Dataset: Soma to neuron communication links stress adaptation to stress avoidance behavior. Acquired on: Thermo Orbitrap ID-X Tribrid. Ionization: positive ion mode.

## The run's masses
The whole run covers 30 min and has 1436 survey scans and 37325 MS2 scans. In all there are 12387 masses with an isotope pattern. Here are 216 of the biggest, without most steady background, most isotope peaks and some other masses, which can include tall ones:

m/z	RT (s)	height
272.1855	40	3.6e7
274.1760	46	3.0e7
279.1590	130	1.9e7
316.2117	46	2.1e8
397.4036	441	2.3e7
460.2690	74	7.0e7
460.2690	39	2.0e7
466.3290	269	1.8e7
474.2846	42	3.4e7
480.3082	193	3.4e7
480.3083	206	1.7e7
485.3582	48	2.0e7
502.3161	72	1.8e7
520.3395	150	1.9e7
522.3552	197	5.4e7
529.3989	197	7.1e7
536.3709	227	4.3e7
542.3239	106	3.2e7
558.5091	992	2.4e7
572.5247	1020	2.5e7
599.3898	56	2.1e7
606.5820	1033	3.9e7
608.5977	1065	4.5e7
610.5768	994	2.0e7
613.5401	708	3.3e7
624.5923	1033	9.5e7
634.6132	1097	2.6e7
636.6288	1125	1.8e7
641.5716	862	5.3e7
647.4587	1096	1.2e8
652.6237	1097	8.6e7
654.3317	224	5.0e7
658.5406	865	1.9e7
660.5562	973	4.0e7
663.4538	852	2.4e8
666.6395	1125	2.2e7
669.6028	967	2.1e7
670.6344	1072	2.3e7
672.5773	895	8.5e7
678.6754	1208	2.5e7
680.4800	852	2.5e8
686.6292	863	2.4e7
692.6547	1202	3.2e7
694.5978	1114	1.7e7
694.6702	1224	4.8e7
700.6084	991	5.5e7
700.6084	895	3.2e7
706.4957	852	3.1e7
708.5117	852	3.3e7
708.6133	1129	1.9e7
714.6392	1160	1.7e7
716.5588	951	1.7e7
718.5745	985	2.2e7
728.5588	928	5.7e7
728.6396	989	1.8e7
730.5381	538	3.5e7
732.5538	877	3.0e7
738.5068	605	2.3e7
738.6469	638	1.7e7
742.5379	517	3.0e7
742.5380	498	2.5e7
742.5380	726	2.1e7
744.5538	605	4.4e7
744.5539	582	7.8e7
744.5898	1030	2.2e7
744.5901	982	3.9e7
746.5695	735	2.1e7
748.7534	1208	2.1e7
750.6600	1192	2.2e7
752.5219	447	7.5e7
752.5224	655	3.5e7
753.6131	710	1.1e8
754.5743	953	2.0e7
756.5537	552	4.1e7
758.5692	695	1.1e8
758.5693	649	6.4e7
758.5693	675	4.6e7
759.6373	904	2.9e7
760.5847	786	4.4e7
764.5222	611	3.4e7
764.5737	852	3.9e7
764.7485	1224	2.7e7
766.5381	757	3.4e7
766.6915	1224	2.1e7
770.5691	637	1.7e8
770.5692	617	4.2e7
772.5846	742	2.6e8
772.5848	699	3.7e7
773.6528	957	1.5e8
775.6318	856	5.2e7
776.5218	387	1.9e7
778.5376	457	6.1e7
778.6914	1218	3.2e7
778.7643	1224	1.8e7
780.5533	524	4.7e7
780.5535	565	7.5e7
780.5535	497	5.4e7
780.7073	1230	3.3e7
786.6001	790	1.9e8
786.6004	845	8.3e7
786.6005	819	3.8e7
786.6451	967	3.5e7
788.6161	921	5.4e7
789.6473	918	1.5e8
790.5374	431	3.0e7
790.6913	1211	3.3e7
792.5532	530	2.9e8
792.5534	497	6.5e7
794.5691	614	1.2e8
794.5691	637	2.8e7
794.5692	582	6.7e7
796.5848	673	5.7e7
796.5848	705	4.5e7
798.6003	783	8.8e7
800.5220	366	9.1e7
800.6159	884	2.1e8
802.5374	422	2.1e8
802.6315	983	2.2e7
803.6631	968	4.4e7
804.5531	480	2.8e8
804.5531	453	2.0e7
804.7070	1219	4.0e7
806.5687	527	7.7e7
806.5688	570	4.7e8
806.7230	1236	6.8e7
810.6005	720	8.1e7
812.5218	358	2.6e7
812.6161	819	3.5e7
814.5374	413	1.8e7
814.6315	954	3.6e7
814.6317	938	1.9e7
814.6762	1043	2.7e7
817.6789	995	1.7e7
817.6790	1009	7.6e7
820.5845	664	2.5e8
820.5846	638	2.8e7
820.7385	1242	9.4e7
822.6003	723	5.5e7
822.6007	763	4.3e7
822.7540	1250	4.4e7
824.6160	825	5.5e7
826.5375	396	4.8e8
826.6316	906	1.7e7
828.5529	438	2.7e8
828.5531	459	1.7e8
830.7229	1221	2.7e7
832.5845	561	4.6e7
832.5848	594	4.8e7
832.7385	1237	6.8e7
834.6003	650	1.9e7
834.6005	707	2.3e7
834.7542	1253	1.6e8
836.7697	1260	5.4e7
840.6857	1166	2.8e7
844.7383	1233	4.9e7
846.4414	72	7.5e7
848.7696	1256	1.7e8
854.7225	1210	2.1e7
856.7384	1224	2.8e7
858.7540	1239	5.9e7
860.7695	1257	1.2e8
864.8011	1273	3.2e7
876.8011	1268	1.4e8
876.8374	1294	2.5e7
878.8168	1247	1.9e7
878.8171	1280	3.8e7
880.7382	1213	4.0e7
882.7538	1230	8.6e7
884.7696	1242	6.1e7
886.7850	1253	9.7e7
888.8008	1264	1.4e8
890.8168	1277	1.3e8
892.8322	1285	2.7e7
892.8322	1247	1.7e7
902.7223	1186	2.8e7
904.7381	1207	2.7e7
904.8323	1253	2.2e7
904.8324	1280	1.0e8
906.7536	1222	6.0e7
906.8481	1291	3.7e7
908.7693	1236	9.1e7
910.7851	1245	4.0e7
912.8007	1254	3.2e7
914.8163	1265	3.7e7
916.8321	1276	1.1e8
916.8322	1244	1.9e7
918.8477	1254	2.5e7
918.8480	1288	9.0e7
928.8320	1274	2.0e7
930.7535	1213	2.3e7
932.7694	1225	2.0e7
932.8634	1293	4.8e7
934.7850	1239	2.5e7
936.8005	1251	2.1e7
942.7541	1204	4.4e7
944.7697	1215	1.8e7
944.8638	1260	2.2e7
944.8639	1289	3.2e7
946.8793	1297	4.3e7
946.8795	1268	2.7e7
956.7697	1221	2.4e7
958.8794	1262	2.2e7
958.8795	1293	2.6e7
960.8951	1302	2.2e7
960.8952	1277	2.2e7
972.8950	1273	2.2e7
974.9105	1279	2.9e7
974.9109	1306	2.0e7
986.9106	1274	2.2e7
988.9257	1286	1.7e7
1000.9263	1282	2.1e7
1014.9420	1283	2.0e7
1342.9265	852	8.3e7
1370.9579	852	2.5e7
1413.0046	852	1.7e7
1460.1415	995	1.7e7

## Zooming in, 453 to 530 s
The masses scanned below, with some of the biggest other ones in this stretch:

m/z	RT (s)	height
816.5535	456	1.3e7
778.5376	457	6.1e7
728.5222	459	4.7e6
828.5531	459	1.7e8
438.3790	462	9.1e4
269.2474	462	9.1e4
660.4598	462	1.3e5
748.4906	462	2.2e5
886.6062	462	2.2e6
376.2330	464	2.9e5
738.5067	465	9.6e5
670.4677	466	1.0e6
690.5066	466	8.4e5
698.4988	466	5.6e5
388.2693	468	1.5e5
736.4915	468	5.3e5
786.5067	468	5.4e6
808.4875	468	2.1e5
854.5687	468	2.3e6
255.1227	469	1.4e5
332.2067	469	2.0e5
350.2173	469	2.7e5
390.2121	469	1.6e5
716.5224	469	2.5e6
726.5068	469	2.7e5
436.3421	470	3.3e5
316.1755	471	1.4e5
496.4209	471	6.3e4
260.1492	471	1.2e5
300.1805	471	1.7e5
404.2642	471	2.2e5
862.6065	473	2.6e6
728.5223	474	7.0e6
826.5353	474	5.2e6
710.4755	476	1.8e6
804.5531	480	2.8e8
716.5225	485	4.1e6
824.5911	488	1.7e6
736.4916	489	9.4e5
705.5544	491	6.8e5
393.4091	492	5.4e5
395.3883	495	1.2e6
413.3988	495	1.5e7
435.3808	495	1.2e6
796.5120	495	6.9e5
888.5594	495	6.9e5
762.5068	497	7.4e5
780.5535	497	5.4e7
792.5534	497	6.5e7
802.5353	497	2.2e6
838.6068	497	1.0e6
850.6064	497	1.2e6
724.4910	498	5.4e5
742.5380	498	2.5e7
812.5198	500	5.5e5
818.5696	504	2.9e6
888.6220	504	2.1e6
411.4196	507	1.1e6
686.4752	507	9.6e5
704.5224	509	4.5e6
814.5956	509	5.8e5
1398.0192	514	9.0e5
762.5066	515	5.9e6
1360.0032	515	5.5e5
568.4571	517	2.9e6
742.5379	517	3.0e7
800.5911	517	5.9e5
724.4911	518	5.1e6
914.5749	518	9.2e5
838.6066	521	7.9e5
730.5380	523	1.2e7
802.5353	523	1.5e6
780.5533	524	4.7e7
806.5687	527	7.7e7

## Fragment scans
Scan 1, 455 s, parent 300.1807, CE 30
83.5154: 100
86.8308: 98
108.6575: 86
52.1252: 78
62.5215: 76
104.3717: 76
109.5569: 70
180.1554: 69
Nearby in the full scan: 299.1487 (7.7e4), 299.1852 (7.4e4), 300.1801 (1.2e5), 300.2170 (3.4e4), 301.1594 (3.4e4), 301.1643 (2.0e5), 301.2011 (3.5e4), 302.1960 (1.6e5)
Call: Ion formula probably C15H26NO5+. A better scan would help confirm this. Much of the strong signal is not assigned to this ion.

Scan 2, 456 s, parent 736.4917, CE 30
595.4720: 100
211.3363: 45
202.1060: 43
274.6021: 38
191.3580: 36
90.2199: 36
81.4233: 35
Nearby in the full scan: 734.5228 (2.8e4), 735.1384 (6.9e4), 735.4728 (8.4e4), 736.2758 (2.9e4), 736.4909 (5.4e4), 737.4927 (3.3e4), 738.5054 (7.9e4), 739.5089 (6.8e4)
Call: Ion formula C41H71NO8P+; adduct and structure open. A better scan would help confirm this. Much of the strong signal is not assigned to this ion.

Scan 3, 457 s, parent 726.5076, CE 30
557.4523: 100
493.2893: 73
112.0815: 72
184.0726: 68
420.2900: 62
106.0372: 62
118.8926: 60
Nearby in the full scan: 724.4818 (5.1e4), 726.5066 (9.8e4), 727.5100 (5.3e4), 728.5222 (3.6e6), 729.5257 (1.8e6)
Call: Lipid: PC 32:4 (C40H72NO8P, [M+H]+).

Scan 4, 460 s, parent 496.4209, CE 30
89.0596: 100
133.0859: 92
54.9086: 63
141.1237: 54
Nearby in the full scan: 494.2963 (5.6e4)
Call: Ion formula probably C26H58NO7+. Estimated probability 0.62.
Structure candidates for C26H54O7 [M+NH4]+, most likely first:
  3,6,9,12,15,18-Hexaoxadotriacontan-1-ol, CCCCCCCCCCCCCCOCCOCCOCCOCCOCCOCCO 0.18
  other 0.82

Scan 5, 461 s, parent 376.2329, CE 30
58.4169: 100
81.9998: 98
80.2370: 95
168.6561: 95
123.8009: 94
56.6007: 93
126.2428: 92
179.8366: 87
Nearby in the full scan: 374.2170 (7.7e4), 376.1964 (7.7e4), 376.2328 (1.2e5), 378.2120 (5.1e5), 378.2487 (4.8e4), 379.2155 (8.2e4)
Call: Ion formula probably C18H34NO7+. A better scan would help confirm this. Much of the strong signal is not assigned to this ion.

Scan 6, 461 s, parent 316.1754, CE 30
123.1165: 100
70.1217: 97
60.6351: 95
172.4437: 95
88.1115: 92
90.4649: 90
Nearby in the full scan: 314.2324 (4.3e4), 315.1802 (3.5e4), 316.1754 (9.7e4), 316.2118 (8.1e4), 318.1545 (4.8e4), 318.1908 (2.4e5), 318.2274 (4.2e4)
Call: Ion formula probably C15H26NO6+. A better scan would help confirm this. Much of the strong signal is not assigned to this ion.

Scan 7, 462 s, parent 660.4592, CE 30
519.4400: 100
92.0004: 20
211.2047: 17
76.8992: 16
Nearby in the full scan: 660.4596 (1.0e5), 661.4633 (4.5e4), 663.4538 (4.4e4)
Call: Ion formula probably C35H67NO8P+. Estimated probability 0.88. Class: Glycerophospholipids.

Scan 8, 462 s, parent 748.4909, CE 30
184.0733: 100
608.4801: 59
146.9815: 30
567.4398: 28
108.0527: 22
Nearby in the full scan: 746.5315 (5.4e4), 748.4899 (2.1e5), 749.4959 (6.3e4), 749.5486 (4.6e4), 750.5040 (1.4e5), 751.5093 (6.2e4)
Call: Ion formula probably C42H71NO8P+. Estimated probability 0.59.

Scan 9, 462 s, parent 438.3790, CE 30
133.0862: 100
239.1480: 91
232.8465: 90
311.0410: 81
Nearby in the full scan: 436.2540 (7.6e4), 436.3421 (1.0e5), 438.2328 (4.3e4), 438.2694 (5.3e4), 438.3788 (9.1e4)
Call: Ion formula probably C23H52NO6+. A better scan would help confirm this. Estimated probability 0.77. The spectrum may be mixed.

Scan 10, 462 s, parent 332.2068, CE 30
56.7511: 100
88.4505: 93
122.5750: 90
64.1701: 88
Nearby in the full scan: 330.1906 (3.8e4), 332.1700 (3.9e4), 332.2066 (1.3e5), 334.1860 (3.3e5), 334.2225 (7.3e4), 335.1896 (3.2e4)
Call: Ion formula probably C16H30NO6+. A better scan would help confirm this. Much of the strong signal is not assigned to this ion.

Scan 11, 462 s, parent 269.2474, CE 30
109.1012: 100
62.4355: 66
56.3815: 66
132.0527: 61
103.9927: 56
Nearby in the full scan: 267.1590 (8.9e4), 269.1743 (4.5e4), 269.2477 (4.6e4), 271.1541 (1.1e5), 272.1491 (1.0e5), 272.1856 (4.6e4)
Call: Ion formula probably C17H33O2+. Much of the strong signal is not assigned to this ion.

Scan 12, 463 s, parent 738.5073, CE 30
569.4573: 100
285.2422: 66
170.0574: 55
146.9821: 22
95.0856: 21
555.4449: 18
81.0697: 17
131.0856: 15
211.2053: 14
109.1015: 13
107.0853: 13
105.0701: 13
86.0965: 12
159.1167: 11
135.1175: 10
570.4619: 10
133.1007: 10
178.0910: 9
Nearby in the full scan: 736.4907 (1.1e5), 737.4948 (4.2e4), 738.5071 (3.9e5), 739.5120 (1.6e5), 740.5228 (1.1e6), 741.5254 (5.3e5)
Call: Ion C41H73NO8P+, likely [M+H]+ of C41H72NO8P; structure open. Estimated probability 0.96. Class: Glycerophospholipids.
Structure candidates for C41H72NO8P [M+H]+, most likely first:
  CCC=CCC=CCC=CCC=CCC=CCCCC(=O)OCC(COP(=O)(O)OCCN(C)C)OC(=O)CCCCCCCCCCCCC 0.20
  CCC=CCC=CCC=CCC=CCC=CCCCC(=O)OC(COC(=O)CCCCCCCCCCCCC)COP(=O)(O)OCCN(C)C 0.19
  other 0.61

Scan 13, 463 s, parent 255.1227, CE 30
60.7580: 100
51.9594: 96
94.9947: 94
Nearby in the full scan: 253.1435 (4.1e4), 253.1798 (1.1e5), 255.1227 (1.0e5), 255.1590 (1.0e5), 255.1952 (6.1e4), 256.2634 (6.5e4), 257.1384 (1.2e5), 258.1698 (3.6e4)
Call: Ion formula probably C13H19O5+. A better scan would help confirm this. Much of the strong signal is not assigned to this ion. The spectrum may be mixed.

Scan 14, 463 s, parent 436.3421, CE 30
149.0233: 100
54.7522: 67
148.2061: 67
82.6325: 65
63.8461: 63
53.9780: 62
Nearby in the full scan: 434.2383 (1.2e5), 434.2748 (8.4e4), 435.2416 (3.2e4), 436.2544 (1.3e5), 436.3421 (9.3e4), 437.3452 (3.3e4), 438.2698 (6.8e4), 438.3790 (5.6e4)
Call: Ion formula C26H46NO4+; adduct and structure open. A better scan would help confirm this. Much of the strong signal is not assigned to this ion. The spectrum may be mixed.

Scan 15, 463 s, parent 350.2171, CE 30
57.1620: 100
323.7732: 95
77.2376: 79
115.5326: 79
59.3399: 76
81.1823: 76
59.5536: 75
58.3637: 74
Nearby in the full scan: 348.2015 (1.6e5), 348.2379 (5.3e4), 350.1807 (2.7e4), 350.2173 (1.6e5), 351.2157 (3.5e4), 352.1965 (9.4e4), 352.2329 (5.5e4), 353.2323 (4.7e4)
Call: Ion formula probably C16H32NO7+. This ion alone may not settle the call. Much of the strong signal is not assigned to this ion.

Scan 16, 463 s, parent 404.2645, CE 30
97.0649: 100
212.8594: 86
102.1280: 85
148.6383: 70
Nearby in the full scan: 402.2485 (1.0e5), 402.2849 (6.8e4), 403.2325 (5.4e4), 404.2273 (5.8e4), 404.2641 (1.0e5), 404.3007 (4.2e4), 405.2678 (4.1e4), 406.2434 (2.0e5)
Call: Ion formula probably C20H38NO7+. A better scan would help confirm this. Estimated probability 0.89. The spectrum may be mixed.

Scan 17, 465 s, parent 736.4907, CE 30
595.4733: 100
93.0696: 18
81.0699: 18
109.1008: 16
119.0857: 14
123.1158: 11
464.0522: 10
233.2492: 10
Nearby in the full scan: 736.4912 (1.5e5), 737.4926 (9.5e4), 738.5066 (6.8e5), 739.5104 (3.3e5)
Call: Fragments are those of a phosphatidylethanolamine. Mass fits PE 36:6, C41H70NO8P, as [M+H]+.

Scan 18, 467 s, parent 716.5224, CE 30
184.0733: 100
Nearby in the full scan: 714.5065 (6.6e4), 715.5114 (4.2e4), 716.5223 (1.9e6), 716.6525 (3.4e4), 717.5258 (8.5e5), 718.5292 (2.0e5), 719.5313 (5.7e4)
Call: Ion C39H75NO8P+, likely [M+H]+ of C39H74NO8P; structure open. Estimated probability 0.97. Class: Glycerophospholipids.

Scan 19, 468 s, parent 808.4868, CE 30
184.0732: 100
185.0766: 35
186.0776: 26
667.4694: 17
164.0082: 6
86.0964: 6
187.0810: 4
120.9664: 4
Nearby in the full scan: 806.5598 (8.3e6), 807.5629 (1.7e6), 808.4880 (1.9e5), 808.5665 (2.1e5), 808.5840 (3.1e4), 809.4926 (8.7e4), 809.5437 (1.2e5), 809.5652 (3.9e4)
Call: Ion formula C45H72NNaO8P+; adduct and structure open. Estimated probability 0.93. Class: Glycerophospholipids. This ion alone may not settle the call.

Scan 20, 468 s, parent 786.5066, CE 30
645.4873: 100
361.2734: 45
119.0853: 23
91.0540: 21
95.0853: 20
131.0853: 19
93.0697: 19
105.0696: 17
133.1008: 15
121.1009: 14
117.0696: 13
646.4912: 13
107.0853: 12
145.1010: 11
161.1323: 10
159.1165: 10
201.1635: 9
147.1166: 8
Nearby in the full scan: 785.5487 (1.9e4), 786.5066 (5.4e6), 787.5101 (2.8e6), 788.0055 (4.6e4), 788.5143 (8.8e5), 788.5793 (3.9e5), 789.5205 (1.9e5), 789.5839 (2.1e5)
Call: Ion formula C45H73NO8P+; adduct and structure open. Estimated probability 1.00. Class: Glycerophospholipids.

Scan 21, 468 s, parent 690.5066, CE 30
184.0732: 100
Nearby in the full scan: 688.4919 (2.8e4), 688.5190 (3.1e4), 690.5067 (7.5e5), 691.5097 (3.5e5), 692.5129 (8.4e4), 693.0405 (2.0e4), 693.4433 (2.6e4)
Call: Ion formula C37H73NO8P+; adduct and structure open. Estimated probability 0.99. Class: Glycerophospholipids.

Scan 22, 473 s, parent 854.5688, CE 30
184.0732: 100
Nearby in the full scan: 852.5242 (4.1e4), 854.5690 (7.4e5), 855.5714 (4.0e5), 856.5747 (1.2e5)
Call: [M+H]+ of PC 42:10, C50H80NO8P. Estimated probability 0.96.

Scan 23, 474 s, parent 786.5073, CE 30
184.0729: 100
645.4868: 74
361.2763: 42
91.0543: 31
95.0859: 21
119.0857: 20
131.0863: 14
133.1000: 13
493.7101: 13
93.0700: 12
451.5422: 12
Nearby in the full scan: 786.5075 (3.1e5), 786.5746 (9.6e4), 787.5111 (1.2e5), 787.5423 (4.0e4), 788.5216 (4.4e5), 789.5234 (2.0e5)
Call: Ion formula C45H73NO8P+; adduct and structure open. Estimated probability 1.00. Class: Glycerophospholipids.

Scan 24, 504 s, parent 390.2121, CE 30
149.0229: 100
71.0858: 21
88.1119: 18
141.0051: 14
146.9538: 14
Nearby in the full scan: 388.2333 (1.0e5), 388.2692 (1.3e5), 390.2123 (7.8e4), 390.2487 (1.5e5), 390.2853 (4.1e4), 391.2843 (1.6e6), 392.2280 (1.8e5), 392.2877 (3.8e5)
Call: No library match. No confident formula. By mass alone: 88.1119 C5H14N+, 71.0858 C5H11+. The spectrum may be mixed.

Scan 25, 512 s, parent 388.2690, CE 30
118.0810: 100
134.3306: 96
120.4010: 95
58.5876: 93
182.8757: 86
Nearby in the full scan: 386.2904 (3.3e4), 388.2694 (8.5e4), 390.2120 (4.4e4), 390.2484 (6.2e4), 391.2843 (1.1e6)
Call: Ion formula probably C20H38NO6+. A better scan would help confirm this. Much of the strong signal is not assigned to this ion.

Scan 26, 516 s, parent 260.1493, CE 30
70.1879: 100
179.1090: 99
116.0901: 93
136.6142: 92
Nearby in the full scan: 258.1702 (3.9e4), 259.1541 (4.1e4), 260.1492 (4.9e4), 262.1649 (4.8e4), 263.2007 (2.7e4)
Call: Ion formula probably C12H22NO5+. A better scan would help confirm this. Much of the strong signal is not assigned to this ion.

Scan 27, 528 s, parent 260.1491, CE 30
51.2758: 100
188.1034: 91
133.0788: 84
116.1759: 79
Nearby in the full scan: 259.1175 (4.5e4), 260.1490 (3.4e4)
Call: Ion formula probably C12H22NO5+. A better scan would help confirm this. Much of the strong signal is not assigned to this ion.

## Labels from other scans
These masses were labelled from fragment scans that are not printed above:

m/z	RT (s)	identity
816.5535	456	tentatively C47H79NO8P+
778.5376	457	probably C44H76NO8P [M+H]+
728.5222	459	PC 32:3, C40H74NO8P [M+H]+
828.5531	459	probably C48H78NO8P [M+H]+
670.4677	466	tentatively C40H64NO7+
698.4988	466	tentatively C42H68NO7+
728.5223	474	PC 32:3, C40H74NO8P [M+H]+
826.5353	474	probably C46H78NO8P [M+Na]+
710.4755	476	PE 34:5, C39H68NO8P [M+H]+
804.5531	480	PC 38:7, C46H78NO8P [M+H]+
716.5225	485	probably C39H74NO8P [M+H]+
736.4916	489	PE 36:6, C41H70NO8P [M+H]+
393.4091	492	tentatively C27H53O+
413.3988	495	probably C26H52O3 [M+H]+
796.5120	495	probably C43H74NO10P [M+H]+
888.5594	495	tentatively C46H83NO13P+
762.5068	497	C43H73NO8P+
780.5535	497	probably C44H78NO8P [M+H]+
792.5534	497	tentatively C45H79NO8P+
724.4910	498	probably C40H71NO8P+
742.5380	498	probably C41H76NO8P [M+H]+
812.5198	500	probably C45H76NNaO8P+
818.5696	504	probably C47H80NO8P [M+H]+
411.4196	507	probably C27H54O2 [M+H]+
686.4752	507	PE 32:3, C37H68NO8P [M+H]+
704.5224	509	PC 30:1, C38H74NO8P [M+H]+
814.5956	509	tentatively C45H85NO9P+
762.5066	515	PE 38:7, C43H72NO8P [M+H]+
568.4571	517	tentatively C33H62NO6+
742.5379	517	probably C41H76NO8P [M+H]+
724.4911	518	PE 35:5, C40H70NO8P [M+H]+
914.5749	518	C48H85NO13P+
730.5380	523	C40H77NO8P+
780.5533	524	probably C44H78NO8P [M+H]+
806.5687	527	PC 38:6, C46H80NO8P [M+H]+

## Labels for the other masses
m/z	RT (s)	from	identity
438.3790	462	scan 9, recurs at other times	tentatively C23H52NO6+ (the spectrum may be mixed) (perhaps background, or a peak's tail)
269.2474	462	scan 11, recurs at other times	tentatively C17H33O2+ (the spectrum may be mixed) (perhaps background, or a peak's tail)
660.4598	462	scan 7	tentatively C35H67NO8P+
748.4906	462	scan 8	tentatively C42H71NO8P+
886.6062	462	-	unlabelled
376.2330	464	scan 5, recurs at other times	tentatively C18H34NO7+ (the spectrum may be mixed) (perhaps background, or a peak's tail)
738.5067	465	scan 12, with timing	probably C41H72NO8P [M+H]+, though it may just be [M+Na]+ of the molecule that gives 716.5224 (C39H74NO8P)
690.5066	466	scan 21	C37H73NO8P+
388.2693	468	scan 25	tentatively C20H38NO6+ (the spectrum may be mixed)
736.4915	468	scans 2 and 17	PE 36:6, C41H70NO8P [M+H]+
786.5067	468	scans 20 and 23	C45H73NO8P+
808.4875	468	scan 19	probably C45H72NNaO8P+
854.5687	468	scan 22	PC 42:10, C50H80NO8P [M+H]+
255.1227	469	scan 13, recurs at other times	tentatively C13H19O5+ (the spectrum may be mixed) (perhaps background, or a peak's tail)
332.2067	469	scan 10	tentatively C16H30NO6+ (the spectrum may be mixed)
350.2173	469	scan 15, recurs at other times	tentatively C16H32NO7+ (the spectrum may be mixed) (perhaps background, or a peak's tail)
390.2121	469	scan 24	unlabelled
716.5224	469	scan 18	probably C39H74NO8P [M+H]+
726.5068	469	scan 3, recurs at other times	PC 32:4, C40H72NO8P [M+H]+ (perhaps background, or a peak's tail)
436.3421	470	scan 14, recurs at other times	probably C26H46NO4+ (the spectrum may be mixed) (perhaps background, or a peak's tail)
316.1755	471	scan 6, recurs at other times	tentatively C15H26NO6+ (the spectrum may be mixed) (perhaps background, or a peak's tail)
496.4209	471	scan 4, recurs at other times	tentatively C26H58NO7+ (perhaps background, or a peak's tail)
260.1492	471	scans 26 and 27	tentatively C12H22NO5+ (the spectrum may be mixed)
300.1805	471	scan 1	tentatively C15H26NO5+ (the spectrum may be mixed)
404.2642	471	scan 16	tentatively C20H38NO7+ (the spectrum may be mixed)
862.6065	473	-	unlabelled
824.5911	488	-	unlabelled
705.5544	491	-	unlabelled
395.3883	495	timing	probably [M+H-H2O]+ of the molecule that gives 413.3988 (C26H52O3)
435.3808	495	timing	probably [M+Na]+ of the molecule that gives 413.3988 (C26H52O3)
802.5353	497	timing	probably [M+Na]+ of the molecule that gives 780.5535 (C44H78NO8P)
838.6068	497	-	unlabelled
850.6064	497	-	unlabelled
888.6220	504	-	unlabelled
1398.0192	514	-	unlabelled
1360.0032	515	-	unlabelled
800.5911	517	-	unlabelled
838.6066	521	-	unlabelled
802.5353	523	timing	probably [M+Na]+ of the molecule that gives 780.5533 (C44H78NO8P)

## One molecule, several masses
- At 495 s, 3 masses probably come from one molecule, C26H52O3: 413.3988 [M+H]+, 435.3808 [M+Na]+ and 395.3883 [M+H-H2O]+.
- At 497 s, 2 masses probably come from one molecule, C44H78NO8P: 780.5535 [M+H]+ and 802.5353 [M+Na]+.
- At 524 s, 2 masses probably come from one molecule, C44H78NO8P: 780.5533 [M+H]+ and 802.5353 [M+Na]+.